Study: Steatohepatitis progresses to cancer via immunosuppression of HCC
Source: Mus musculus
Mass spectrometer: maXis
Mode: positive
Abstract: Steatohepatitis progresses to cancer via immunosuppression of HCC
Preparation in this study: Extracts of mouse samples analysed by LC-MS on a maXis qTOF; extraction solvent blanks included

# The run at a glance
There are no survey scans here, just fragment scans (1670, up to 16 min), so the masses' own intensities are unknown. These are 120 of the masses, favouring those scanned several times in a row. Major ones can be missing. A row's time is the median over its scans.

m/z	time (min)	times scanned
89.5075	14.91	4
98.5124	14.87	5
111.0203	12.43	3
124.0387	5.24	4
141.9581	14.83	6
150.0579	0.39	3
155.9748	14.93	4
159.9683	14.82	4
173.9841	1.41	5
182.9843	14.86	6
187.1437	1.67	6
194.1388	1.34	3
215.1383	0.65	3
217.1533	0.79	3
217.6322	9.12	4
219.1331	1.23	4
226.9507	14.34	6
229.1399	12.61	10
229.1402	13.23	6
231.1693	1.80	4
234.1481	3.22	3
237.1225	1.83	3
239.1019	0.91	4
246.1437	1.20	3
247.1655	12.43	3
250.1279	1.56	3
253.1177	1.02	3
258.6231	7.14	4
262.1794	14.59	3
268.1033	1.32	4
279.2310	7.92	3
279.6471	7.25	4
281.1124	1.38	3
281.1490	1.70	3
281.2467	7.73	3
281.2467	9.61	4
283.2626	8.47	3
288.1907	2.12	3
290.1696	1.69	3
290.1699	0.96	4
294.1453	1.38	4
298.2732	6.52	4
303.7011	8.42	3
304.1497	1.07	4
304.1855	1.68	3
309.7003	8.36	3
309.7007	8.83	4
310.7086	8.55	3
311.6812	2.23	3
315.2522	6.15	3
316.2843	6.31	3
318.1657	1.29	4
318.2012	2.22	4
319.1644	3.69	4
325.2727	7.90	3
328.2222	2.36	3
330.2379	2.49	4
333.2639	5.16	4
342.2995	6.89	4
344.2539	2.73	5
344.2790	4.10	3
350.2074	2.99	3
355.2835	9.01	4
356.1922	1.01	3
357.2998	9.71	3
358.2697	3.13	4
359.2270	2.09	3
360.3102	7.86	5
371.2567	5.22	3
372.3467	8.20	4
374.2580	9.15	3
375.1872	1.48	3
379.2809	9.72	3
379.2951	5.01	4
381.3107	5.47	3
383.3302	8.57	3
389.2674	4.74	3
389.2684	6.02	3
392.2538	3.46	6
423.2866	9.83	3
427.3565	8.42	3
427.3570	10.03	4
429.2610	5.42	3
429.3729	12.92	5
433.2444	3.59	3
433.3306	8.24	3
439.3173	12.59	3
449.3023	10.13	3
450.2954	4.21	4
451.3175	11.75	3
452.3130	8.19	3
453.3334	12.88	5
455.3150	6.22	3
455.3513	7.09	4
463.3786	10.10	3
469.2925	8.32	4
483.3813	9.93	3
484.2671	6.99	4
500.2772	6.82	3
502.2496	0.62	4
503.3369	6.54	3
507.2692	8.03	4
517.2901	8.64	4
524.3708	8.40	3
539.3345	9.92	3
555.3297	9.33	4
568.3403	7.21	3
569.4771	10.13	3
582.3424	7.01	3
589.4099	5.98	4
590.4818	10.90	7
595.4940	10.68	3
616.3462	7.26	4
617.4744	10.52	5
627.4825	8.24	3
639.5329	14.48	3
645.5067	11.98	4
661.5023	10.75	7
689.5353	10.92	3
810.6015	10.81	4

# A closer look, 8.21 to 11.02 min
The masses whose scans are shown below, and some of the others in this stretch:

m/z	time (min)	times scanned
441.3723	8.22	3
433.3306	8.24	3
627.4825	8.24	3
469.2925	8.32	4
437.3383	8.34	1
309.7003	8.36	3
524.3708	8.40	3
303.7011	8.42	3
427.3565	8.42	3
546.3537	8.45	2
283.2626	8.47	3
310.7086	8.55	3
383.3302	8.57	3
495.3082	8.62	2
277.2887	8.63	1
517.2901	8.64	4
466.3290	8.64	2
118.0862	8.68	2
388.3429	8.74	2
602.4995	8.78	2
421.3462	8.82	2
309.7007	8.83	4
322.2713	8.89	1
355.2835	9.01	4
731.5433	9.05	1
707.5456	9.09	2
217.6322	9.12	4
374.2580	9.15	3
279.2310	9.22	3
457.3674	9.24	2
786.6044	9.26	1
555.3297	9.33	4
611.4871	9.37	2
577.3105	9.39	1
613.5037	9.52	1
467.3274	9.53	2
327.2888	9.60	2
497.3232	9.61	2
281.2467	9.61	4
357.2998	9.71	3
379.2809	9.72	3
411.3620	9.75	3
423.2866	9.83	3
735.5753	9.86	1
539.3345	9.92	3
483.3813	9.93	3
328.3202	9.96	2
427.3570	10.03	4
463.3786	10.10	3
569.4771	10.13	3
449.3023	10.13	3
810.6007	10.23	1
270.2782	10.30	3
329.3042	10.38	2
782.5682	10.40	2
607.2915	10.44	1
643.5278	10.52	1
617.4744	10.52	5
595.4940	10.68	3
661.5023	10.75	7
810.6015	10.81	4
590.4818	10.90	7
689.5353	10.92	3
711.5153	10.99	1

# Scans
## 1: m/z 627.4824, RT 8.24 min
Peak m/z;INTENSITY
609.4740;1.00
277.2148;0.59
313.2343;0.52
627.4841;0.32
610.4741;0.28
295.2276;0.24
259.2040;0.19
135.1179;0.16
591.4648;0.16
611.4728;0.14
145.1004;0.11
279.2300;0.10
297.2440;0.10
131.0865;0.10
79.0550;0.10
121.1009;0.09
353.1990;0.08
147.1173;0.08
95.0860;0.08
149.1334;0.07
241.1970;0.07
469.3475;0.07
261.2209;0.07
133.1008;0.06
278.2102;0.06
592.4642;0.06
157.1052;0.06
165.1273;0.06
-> Likely formula C36H66O8 ([M+H]+, ion C36H67O8+). Estimated probability 0.71.
Peak assignments: 79.0550 C6H7+; 95.0860 C7H11+; 121.1009 C9H13+; 133.1008 C10H13+; 145.1004 C11H13+; 147.1173 C11H15+; 165.1273 C11H17O+; 259.2040 C18H27O+; 261.2209 C18H29O+; 277.2148 C18H29O2+; 279.2300 C18H31O2+; 295.2276 C18H31O3+; 297.2440 C18H33O3+; 591.4648 C36H63O6+ (loss of 2 H2O); 609.4740 C36H65O7+ (loss of H2O); 627.4841 C36H67O8+ (precursor)

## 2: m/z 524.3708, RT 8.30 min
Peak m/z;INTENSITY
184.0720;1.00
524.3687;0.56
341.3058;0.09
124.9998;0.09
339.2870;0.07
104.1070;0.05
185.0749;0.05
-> Level 3: LPC 18:0 | C26H54NO7P | [M+H]+.
Peak assignments: 104.1070 C5H14NO+; 124.9998 C2H6O4P+; 184.0720 C5H15NO4P+; 339.2870 C21H39O3+; 341.3058 C21H41O3+ (loss of C5H14NO4P); 524.3687 C26H55NO7P+ (precursor)

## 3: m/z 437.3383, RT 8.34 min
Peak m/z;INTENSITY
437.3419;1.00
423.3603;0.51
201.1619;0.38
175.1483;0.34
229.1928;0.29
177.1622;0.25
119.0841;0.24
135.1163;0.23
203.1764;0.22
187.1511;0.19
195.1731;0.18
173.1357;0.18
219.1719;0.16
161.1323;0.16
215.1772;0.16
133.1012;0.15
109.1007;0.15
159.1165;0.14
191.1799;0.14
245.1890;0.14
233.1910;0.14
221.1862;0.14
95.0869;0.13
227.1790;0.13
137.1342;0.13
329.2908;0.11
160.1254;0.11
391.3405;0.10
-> Composition C30H45O2+; not identified further. May be an in-source fragment.

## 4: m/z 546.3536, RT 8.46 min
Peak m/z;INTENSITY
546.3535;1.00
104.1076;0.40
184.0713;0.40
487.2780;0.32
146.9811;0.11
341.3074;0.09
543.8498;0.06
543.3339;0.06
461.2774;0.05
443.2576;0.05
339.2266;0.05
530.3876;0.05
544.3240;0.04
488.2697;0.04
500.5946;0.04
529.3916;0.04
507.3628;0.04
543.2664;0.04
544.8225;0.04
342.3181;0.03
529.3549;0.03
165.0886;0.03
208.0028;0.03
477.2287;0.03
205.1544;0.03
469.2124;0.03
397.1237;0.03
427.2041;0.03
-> Elutes with scan 2, and the two masses fit one molecule, C26H54NO7P, as [M+H]+ there and [M+Na]+ here. That would make the ion C26H54NNaO7P+.
Peak assignments: 104.1076 C5H14NO+; 146.9811 C2H5NaO4P+; 165.0886 C8H14NaO2+; 341.3074 C24H39N+•; 487.2780 C23H45NaO7P+ (loss of C3H9N); 546.3535 C26H54NNaO7P+ (precursor)

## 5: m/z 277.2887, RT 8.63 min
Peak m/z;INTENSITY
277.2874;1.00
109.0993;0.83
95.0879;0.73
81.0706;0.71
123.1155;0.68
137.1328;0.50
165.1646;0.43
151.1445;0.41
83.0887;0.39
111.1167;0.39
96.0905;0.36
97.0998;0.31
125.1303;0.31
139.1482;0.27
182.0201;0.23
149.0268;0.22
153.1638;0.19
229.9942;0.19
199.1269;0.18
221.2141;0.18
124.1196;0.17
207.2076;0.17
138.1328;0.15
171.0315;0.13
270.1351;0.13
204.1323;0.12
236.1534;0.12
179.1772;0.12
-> Ion formula probably C20H37+. Some main peaks are unassigned, so the spectrum may be mixed.

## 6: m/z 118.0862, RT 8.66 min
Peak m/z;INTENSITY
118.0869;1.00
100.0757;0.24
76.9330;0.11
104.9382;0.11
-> Composition C5H12NO2+; not identified further. Estimated probability 0.99.
Peak assignments: 100.0757 C5H10NO+ (loss of H2O); 118.0869 C5H12NO2+ (precursor)

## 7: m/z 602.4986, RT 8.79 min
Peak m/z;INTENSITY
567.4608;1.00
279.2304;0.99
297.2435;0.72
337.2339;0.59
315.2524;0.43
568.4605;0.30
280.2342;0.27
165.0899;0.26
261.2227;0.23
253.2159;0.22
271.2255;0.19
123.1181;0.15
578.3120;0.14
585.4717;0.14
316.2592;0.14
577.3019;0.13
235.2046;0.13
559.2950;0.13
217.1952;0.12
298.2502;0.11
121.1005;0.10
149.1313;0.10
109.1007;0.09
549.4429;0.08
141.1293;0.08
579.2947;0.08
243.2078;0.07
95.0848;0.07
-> Likely formula C34H64O7 ([M+NH4]+, ion C34H68NO7+). Estimated probability 0.95.
Peak assignments: 95.0848 C7H11+; 109.1007 C8H13+; 121.1005 C9H13+; 149.1313 C11H17+; 165.0899 C10H13O2+; 217.1952 C16H25+; 235.2046 C16H27O+; 253.2159 C16H29O2+; 261.2227 C18H29O+; 271.2255 C16H31O3+; 279.2304 C18H31O2+; 297.2435 C18H33O3+; 315.2524 C18H35O4+; 567.4608 C34H63O6+ (loss of H2O + NH3); 585.4717 C34H65O7+ (loss of NH3)

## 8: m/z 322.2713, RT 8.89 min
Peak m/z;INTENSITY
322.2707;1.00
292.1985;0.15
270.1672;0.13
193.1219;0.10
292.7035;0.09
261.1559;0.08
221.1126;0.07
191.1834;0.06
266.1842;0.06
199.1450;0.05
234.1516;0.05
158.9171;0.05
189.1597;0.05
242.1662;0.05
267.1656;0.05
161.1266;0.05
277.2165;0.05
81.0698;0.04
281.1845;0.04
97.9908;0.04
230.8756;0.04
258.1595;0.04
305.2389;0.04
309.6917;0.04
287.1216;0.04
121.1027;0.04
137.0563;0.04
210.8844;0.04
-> Fragments with one fitting formula: 81.0698 C6H9+.

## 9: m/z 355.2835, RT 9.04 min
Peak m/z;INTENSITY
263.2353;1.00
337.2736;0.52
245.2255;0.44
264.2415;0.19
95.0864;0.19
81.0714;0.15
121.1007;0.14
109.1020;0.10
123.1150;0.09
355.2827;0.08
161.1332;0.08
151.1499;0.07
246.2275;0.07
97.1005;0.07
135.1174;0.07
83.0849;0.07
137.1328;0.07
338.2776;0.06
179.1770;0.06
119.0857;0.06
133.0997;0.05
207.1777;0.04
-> [M+H]+ of MG 18:2, C21H38O4; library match, given at the level the spectrum supports. Double-bond position and branching are not determined.
Peak assignments: 83.0849 C6H11+; 95.0864 C7H11+; 97.1005 C7H13+; 109.1020 C8H13+; 119.0857 C9H11+; 121.1007 C9H13+; 135.1174 C10H15+; 137.1328 C10H17+; 161.1332 C12H17+; 245.2255 C18H29+; 263.2353 C18H31O+ (loss of C3H8O3); 337.2736 C21H37O3+ (loss of H2O); 355.2827 C21H39O4+ (precursor)

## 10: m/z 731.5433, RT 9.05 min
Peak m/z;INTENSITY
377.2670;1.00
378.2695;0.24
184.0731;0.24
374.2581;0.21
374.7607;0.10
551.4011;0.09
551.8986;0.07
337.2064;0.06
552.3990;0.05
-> Elutes with scan 9, and together they fit one molecule, C21H38O4, as [M+H]+ there and [2M+Na]+ here. That would make the ion C42H76NaO8+.

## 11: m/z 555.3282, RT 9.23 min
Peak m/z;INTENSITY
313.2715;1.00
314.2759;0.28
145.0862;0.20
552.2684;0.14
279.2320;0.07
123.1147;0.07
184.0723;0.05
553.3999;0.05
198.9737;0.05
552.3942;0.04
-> Ion formula probably C26H52O10P+.
Peak assignments: 145.0862 C7H13O3+; 279.2320 C18H31O2+; 313.2715 C19H37O3+

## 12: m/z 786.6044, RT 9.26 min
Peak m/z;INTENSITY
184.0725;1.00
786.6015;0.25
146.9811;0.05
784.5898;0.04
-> Composition C44H85NO8P+; not identified further. Estimated probability 1.00.
Peak assignments: 184.0725 C5H15NO4P+; 786.6015 C44H85NO8P+ (precursor)

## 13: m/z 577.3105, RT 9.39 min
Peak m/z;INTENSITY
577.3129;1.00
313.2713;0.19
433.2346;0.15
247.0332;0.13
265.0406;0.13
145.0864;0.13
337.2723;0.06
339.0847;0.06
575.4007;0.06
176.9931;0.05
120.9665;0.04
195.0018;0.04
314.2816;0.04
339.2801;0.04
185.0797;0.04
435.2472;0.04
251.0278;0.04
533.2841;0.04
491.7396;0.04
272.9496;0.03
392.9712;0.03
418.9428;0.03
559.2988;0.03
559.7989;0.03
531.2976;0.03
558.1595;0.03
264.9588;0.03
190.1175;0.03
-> Ion formula probably C26H51NaO10P+. Estimated probability 0.59.
Peak assignments: 145.0864 C7H13O3+; 176.9931 C3H7NaO5P+; 185.0797 C9H13O4+; 195.0018 C3H9NaO6P+; 247.0332 C7H13NaO6P+; 251.0278 C6H13NaO7P+; 313.2713 C19H37O3+; 339.0847 C12H20O9P+; 559.2988 C26H49NaO9P+ (loss of H2O); 577.3129 C26H51NaO10P+ (precursor)

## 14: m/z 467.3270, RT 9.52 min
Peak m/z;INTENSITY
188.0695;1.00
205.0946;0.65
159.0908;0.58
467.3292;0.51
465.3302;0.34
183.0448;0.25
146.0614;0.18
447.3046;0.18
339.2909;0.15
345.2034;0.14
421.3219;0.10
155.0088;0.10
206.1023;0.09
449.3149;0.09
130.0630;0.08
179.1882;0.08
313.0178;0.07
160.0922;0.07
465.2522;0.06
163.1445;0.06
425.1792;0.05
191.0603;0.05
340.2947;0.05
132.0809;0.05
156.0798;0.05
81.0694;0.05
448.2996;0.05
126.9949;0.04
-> Likely formula C29H42N2O3 ([M+H]+, ion C29H43N2O3+). Estimated probability 0.93.
Peak assignments: 81.0694 C6H9+; 132.0809 C9H10N+; 156.0798 C11H10N+; 159.0908 C10H11N2+; 163.1445 C7H19N2O2+; 183.0448 C12H7O2+; 188.0695 C11H10NO2+; 191.0603 C13H7N2+; 421.3219 C28H41N2O+ (loss of CH2O2); 449.3149 C29H41N2O2+ (loss of H2O); 467.3292 C29H43N2O3+ (precursor)

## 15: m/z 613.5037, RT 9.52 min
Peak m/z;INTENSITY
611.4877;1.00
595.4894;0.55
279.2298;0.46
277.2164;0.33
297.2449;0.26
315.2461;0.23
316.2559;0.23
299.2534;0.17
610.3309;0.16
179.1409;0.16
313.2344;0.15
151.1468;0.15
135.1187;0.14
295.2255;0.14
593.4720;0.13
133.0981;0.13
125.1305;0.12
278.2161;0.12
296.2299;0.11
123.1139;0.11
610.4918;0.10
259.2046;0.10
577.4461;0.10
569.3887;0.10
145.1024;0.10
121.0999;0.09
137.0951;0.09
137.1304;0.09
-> Ion formula probably C36H69O7+.

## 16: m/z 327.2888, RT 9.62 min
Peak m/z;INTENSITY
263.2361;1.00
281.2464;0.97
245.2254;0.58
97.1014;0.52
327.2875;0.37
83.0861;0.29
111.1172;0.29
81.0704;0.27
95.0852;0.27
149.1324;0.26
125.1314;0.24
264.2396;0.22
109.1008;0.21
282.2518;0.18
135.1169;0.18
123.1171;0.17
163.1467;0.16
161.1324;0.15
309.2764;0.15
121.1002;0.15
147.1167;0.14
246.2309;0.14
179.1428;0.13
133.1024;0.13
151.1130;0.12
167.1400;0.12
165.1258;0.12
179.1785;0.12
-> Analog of FA 18:2 ethyl ester; mass difference +18.0106, +H2O. Ion formula C20H39O3+. Reads as water added: a hydrated form, or a less dehydrated ion of the same compound. The link is tentative.
Peak assignments: 81.0704 C6H9+; 83.0861 C6H11+; 95.0852 C7H11+; 97.1014 C7H13+; 109.1008 C8H13+; 111.1172 C8H15+; 121.1002 C9H13+; 123.1171 C9H15+; 125.1314 C9H17+; 135.1169 C10H15+; 147.1167 C11H15+; 149.1324 C11H17+; 161.1324 C12H17+; 179.1428 C12H19O+; 179.1785 C13H23+ (loss of C7H16O3); 245.2254 C18H29+; 263.2361 C18H31O+; 281.2464 C18H33O2+ (loss of C2H6O); 309.2764 C20H37O2+ (loss of H2O); 327.2875 C20H39O3+ (precursor)

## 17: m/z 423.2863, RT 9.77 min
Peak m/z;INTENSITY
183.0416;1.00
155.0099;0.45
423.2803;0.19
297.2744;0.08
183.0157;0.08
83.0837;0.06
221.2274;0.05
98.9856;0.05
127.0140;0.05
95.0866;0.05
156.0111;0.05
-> Ion formula probably C21H44O6P+. A better scan would help confirm this. Estimated probability 0.70.
Peak assignments: 155.0099 C3H8O5P+; 183.0416 C5H12O5P+; 221.2274 C16H29+
Structure candidates for C21H43O6P [M+H]+, most likely first: CCCCCCCCCCCCCCCC1OCC(COP(=O)(OC)OC)O1, p=0.13; 2,3-dihydroxypropyl [(Z)-octadec-9-enyl] hydrogen phosphate, CCCCCCCCC=CCCCCCCCCOP(=O)(O)OCC(O)CO, p=0.03; something else, p=0.84

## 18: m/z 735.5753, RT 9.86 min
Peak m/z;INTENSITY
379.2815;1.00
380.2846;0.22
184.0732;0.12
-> Composition C42H80NaO8+; not identified further. Estimated probability 0.95.

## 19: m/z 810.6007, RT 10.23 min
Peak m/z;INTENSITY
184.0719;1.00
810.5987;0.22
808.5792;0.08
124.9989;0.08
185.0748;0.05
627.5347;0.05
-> Likely formula C46H84NO8P ([M+H]+, ion C46H85NO8P+). Estimated probability 0.94. Class: Glycerophospholipids.
Peak assignments: 124.9989 C2H6O4P+; 184.0719 C5H15NO4P+; 627.5347 C41H71O4+ (loss of C5H14NO4P); 810.5987 C46H85NO8P+ (precursor)

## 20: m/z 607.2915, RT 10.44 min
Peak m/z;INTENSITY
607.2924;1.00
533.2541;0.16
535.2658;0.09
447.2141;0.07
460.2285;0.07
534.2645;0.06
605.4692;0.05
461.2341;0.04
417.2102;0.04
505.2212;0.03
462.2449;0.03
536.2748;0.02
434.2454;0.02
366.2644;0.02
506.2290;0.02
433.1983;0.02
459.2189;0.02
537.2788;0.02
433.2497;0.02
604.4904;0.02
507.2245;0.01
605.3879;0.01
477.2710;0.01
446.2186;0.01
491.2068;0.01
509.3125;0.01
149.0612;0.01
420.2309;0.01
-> Likely formula C36H38N4O5 ([M+H]+, ion C36H39N4O5+). A better scan would help confirm this. Estimated probability 0.72.
Peak assignments: 417.2102 C21H29N4O5+ (loss of C15H10); 420.2309 C30H30NO+ (loss of C6H9N3O4); 433.1983 C27H29O5+ (loss of C9H10N4); 447.2141 C28H31O5+ (loss of C8H8N4); 460.2285 C32H30NO2+ (loss of C4H9N3O3); 461.2341 C30H29N4O+ (loss of C6H10O4); 462.2449 C32H32NO2+ (loss of C4H7N3O3); 491.2068 C30H27N4O3+ (loss of C6H12O2); 505.2212 C31H29N4O3+ (loss of C5H10O2); 506.2290 C33H32NO4+ (loss of C3H7N3O); 507.2245 C32H31N2O4+ (loss of C4H8N2O); 533.2541 C33H33N4O3+ (loss of C3H6O2); 534.2645 C35H36NO4+ (loss of CH3N3O); 536.2748 C33H36N4O3+•; 607.2924 C36H39N4O5+ (precursor)

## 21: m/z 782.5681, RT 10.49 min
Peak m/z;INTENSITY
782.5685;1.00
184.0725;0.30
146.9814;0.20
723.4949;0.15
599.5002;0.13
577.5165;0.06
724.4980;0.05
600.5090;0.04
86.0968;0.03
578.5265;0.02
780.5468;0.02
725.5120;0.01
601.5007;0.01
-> Composition C42H82NNaO8P+; not identified further. Estimated probability 0.97.
Peak assignments: 86.0968 C5H12N+; 146.9814 C2H5NaO4P+; 723.4949 C39H73NaO8P+ (loss of C3H9N); 782.5685 C42H82NNaO8P+ (precursor)

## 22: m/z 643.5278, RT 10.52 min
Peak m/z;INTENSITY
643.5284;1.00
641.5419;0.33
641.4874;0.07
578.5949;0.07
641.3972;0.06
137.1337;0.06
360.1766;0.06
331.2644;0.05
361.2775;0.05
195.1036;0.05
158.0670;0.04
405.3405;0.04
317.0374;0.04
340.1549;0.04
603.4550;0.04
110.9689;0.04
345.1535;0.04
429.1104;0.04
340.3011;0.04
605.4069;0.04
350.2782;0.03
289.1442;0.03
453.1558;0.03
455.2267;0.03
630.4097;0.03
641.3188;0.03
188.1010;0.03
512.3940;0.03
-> Ion formula probably C39H72NaO5+. A better scan would help confirm this.

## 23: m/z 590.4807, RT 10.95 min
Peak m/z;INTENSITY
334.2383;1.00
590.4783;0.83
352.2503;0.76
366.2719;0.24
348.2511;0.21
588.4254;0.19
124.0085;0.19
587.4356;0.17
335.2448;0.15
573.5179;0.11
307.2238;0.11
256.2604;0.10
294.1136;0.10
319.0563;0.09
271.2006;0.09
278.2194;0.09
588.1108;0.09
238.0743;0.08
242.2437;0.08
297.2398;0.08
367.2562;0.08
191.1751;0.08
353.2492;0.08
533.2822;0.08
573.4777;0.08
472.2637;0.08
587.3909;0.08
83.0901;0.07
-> Ion formula probably C33H68NO5S+.

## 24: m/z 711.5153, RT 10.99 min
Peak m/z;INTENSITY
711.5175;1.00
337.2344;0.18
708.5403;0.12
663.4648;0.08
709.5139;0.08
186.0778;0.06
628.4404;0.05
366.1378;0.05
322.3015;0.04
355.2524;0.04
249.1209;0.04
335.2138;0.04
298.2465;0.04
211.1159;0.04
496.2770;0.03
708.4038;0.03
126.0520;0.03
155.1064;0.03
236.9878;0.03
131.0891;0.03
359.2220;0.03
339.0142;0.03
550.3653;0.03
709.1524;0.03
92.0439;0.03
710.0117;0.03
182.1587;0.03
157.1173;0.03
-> Ion formula probably C42H72NaO7+. Another ion of the same compound would help confirm this.

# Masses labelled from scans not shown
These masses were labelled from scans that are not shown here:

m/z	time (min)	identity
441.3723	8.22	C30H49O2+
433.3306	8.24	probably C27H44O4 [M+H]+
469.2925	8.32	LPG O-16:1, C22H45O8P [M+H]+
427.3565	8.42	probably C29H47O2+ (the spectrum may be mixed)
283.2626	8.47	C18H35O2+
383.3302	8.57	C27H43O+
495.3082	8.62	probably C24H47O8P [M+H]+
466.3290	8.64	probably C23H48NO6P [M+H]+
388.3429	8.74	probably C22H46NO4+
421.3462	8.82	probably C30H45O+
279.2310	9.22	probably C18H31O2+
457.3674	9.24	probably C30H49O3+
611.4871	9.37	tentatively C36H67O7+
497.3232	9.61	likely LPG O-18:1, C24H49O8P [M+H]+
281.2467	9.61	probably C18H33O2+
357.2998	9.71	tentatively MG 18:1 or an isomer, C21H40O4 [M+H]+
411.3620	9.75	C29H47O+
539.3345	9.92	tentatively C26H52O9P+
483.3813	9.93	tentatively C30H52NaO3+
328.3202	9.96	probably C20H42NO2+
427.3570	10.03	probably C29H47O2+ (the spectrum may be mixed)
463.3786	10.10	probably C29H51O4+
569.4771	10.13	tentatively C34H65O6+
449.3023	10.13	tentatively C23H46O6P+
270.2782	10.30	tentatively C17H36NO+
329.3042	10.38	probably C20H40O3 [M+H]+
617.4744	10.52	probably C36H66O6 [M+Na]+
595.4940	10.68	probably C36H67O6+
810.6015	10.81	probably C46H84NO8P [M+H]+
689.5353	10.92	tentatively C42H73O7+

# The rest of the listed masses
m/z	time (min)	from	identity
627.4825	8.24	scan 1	probably C36H66O8 [M+H]+
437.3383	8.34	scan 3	probably C30H45O2+
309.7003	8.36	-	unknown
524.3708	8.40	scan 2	LPC 18:0, C26H54NO7P [M+H]+
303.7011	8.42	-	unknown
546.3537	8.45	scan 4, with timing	probably [M+Na]+ of the molecule that gives 524.3708 (LPC 18:0)
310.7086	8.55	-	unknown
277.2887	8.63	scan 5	tentatively C20H37+ (the spectrum may be mixed)
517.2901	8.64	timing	probably [M+Na]+ of the molecule that gives 495.3082 (C24H47O8P)
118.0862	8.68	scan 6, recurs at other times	C5H12NO2+ (perhaps background, or a peak's tail)
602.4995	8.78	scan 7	probably C34H64O7 [M+NH4]+
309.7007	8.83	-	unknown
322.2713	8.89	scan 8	unknown
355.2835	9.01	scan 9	putatively MG 18:2, C21H38O4 [M+H]+
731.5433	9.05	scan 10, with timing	probably [2M+Na]+ of the molecule that gives 355.2835 (putatively MG 18:2)
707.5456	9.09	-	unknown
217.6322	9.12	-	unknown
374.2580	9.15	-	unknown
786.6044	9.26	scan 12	C44H85NO8P+
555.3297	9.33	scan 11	tentatively C26H52O10P+
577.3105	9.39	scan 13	tentatively C26H51NaO10P+
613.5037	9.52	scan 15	tentatively C36H69O7+
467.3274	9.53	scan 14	probably C29H42N2O3 [M+H]+
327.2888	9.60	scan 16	C20H39O3+
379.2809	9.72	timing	probably [M+Na]+ of the molecule that gives 357.2998 (tentatively MG 18:1 or an isomer)
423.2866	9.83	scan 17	tentatively C21H44O6P+
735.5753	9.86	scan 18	C42H80NaO8+
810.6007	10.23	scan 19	probably C46H84NO8P [M+H]+
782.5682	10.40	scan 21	C42H82NNaO8P+
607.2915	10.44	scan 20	probably C36H38N4O5 [M+H]+
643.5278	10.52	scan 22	tentatively C39H72NaO5+
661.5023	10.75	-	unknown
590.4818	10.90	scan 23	tentatively C33H68NO5S+
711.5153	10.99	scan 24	tentatively C42H72NaO7+

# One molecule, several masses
- At 8.40 min, 2 masses probably come from one molecule, LPC 18:0 (C26H54NO7P): 524.3708 [M+H]+ and 546.3537 [M+Na]+.
- At 8.62 min, 2 masses probably come from one molecule, C24H47O8P: 495.3082 [M+H]+ and 517.2901 [M+Na]+.
- At 9.01 min, 2 masses probably come from one molecule, putatively MG 18:2 (C21H38O4): 355.2835 [M+H]+ and 731.5433 [2M+Na]+.
- At 9.71 min, 2 masses probably come from one molecule, tentatively MG 18:1 or an isomer (C21H40O4): 357.2998 [M+H]+ and 379.2809 [M+Na]+.